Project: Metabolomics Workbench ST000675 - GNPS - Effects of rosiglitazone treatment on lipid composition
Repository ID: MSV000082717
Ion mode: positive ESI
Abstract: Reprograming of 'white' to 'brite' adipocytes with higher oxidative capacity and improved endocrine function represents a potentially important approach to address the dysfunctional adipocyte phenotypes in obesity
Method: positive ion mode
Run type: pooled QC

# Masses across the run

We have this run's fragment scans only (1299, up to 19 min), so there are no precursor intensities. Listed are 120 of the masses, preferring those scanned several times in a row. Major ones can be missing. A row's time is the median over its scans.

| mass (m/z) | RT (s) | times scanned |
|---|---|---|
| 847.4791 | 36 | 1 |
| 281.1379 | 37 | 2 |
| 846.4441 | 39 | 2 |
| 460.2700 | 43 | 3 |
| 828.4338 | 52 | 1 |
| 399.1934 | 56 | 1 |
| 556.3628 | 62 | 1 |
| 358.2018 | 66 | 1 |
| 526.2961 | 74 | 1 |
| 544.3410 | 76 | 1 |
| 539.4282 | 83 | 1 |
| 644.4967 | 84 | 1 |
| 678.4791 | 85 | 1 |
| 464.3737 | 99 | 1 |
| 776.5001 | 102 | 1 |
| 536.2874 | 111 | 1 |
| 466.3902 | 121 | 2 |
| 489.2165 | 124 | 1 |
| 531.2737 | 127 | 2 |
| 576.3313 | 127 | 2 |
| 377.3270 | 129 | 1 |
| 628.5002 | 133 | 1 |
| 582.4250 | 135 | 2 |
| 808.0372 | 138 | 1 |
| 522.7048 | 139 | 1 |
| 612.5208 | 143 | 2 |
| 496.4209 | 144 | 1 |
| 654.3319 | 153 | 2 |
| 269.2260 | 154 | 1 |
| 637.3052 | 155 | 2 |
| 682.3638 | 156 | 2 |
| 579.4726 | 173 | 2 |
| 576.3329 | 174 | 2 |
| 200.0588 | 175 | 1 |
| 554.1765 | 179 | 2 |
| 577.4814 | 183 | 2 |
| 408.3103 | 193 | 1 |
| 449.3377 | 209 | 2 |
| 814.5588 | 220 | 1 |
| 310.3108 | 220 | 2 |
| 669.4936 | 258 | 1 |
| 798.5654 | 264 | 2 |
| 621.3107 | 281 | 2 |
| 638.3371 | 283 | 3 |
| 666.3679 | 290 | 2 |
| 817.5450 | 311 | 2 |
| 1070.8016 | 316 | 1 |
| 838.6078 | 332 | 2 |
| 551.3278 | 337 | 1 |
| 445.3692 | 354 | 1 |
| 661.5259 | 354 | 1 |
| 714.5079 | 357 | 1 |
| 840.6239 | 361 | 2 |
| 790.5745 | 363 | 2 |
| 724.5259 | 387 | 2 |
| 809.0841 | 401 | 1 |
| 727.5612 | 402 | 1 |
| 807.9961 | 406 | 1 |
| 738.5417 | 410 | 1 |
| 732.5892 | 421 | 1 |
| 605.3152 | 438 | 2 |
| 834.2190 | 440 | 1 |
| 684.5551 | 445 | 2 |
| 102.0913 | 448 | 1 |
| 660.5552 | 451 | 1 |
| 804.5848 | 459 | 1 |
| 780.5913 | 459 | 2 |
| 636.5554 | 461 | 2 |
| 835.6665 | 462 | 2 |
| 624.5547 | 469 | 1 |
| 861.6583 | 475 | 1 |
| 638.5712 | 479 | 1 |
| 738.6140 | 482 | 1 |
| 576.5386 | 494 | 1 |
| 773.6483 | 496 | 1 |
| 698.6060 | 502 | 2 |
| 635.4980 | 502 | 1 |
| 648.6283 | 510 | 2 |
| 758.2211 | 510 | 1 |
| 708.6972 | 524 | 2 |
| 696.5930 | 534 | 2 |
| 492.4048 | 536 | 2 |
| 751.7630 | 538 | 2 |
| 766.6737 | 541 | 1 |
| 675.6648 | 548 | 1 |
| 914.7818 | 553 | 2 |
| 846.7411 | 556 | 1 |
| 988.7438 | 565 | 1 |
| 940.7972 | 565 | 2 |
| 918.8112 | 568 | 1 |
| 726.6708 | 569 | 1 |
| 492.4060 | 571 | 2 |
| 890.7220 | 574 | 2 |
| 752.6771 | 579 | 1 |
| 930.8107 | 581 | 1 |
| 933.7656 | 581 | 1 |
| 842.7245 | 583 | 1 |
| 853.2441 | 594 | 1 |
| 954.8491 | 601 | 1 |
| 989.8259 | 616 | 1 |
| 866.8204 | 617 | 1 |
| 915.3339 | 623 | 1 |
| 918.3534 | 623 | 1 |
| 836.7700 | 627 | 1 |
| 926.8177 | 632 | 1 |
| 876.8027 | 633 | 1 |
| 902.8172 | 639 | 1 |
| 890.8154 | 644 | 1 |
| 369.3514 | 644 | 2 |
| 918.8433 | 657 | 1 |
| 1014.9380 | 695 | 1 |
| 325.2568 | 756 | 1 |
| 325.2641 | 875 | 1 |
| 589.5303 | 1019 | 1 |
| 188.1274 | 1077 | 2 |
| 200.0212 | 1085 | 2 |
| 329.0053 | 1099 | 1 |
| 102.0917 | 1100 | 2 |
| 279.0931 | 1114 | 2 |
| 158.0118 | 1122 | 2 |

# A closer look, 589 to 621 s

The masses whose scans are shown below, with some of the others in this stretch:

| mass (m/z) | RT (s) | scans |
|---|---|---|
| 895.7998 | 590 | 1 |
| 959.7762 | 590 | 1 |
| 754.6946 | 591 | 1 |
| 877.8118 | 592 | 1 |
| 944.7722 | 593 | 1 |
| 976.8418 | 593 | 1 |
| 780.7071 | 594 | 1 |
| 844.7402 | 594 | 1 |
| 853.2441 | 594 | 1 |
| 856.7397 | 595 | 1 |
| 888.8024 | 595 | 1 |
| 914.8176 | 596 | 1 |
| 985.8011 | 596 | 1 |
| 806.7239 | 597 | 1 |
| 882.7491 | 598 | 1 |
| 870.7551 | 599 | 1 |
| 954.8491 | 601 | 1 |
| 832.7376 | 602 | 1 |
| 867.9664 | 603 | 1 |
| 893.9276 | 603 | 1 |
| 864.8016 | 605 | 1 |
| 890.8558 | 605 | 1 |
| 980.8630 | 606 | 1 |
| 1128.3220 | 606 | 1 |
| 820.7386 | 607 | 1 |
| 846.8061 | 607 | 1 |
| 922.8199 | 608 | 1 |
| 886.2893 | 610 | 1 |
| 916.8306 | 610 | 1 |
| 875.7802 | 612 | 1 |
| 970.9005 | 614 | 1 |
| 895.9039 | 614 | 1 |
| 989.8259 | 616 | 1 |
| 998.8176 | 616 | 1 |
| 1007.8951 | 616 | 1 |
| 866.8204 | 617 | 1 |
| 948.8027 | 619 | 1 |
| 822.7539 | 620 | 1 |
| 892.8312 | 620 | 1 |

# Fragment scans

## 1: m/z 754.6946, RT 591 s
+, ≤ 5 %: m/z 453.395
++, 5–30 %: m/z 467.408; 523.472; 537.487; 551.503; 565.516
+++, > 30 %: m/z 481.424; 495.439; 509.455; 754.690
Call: triacylglycerol; TG 43:0; C46H88O6; [M+NH4]+. Sum composition; the individual chains are not resolved.

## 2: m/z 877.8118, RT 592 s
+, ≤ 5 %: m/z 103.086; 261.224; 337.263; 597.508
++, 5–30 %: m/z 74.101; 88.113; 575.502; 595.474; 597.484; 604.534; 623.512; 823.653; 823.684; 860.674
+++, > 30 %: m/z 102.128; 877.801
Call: By mass alone: 103.086 C4H11N2O+, 102.128 C6H16N+, 88.113 C5H14N+.

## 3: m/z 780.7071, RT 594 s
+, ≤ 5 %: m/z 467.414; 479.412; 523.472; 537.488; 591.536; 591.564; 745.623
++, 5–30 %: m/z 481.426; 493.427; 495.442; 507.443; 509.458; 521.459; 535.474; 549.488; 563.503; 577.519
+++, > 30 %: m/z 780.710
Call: triacylglycerol; TG 45:1; C48H90O6; [M+NH4]+. Only the total of carbons and double bonds is known.

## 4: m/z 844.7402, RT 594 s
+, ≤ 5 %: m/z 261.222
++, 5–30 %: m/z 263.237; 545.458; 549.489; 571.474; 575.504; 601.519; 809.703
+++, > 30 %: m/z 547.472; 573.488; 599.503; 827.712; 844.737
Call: Lipid: TG 50:4 (C53H94O6, [M+NH4]+). Only the total of carbons and double bonds is known.

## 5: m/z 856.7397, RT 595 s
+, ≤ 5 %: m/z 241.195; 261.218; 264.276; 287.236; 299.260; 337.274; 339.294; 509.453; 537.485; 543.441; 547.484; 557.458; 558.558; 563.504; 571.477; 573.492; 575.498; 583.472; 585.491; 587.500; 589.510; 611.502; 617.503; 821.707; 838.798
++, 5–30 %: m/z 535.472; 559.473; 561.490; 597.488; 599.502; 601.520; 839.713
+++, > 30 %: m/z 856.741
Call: [M+NH4]+ of TG 51:5, C54H94O6 (rule-based lipid annotation). Only the total of carbons and double bonds is known.

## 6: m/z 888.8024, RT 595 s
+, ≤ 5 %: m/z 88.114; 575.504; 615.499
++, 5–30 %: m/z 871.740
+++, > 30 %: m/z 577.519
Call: Ion C56H106NO6+, likely [M+NH4]+ of C56H102O6; structure open.

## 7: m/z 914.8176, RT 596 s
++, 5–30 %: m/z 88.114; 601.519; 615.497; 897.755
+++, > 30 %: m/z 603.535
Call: Ion C58H108NO6+, likely [M+NH4]+ of C58H104O6; structure open. Likely class: Glycerolipids.

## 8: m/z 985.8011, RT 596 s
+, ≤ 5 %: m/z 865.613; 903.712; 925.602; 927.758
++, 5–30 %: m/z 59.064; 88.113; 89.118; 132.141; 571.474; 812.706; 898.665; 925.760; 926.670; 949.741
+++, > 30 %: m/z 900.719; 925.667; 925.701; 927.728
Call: Ion formula probably C63H105N2O6+. Another ion of the same compound would help confirm this.

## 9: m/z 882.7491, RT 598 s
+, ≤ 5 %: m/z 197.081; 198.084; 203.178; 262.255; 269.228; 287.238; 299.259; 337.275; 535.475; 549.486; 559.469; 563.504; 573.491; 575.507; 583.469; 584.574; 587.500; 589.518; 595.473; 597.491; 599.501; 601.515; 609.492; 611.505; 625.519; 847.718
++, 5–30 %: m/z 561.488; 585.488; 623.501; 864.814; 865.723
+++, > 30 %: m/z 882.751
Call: Peaks explained: 585.488 C38H65O4+, 561.488 C36H65O4+. Ion C56H100NO6+, likely [M+NH4]+ of C56H96O6; structure open. Likely class: Glycerolipids.

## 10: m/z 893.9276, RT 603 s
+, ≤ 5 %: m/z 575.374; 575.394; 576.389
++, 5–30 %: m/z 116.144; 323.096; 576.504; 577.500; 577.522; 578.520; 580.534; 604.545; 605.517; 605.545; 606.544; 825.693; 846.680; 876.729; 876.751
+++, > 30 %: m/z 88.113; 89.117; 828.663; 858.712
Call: By mass alone: 116.144 C7H18N+, 88.113 C5H14N+.

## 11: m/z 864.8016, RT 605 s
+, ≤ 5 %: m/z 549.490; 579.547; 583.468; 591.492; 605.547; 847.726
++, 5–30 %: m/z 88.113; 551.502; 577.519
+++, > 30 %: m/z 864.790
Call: The ion is C54H106NO6+. Likely class: Glycerolipids.

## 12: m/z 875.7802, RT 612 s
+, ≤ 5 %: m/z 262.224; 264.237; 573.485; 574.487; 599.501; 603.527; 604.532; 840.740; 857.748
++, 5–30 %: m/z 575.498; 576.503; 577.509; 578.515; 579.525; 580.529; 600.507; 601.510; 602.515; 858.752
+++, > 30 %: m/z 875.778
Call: Ion formula probably C54H103N2O6+.
Candidates for C54H99NO6 [M+NH4]+, with the chance of each:
- CCCCCC=CCC=CCCCCCCCC(=O)OC(COC(=O)CCCCCCCC=CCCCCCCCN)COC(=O)CCCCCCCCCCCCCCC (in silico): 7%
- CCCCCC=CCC=CCCCCCCCC(=O)OCC(COC(=O)CCCCCCCC=CCCCCCCCN)OC(=O)CCCCCCCCCCCCCCC (in silico): 4%
- other: 89%

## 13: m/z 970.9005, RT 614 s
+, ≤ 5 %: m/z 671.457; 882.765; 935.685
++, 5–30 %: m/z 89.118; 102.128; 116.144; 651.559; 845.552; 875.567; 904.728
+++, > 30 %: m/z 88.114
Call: By mass alone: 116.144 C7H18N+, 102.128 C6H16N+.

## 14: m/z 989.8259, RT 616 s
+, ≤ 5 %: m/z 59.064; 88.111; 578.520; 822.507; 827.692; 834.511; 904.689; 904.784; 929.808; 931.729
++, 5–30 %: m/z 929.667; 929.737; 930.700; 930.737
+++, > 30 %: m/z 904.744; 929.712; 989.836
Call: Ion formula probably C63H109N2O6+. Another ion of the same compound would help confirm this.

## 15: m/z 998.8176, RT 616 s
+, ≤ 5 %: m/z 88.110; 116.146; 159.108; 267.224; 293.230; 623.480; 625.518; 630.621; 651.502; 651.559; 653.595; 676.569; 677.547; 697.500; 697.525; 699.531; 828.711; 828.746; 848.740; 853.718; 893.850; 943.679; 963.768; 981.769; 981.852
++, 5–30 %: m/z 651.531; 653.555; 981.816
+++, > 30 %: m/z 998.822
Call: The ion is C65H108NO6+. Likely class: Glycerolipids.

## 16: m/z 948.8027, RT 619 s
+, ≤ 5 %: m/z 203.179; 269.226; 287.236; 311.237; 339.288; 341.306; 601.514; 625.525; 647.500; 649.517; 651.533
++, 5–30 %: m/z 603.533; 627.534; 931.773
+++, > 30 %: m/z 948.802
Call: Assigned product ions: 931.773 C61H103O6+, 627.534 C41H71O4+, 603.533 C39H71O4+. triacylglycerol; TG 58:8; C61H102O6; [M+NH4]+. Only the total of carbons and double bonds is known.

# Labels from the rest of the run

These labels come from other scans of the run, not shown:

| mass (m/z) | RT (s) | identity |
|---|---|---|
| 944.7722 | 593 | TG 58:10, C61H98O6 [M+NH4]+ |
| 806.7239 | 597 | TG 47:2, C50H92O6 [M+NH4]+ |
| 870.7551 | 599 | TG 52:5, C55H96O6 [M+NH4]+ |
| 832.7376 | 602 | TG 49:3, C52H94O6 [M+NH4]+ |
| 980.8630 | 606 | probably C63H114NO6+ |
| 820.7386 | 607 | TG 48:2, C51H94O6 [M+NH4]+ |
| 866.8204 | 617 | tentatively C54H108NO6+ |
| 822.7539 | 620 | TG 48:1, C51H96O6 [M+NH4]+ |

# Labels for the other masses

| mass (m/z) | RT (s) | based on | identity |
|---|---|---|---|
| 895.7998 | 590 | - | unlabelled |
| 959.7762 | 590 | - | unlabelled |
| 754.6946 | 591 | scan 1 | TG 43:0, C46H88O6 [M+NH4]+ |
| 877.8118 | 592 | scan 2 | unlabelled |
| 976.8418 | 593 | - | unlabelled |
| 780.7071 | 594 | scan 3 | TG 45:1, C48H90O6 [M+NH4]+ |
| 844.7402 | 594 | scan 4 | TG 50:4, C53H94O6 [M+NH4]+ |
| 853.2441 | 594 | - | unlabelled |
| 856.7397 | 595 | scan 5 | TG 51:5, C54H94O6 [M+NH4]+ |
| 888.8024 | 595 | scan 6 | probably C56H102O6 [M+NH4]+ |
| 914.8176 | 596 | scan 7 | probably C58H104O6 [M+NH4]+ |
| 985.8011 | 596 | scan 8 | tentatively C63H105N2O6+ |
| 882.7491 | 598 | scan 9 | probably C56H96O6 [M+NH4]+ |
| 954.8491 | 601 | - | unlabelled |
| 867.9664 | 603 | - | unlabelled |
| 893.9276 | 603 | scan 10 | unlabelled |
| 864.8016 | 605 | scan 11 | C54H106NO6+ |
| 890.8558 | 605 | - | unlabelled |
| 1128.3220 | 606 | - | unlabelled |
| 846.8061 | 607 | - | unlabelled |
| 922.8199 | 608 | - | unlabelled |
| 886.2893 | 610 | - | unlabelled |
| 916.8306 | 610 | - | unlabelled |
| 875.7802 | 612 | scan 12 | tentatively C54H103N2O6+ |
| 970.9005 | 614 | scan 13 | unlabelled |
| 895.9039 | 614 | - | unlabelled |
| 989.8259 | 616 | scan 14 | tentatively C63H109N2O6+ |
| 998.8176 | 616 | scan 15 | C65H108NO6+ |
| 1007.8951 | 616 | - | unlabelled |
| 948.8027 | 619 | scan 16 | TG 58:8, C61H102O6 [M+NH4]+ |
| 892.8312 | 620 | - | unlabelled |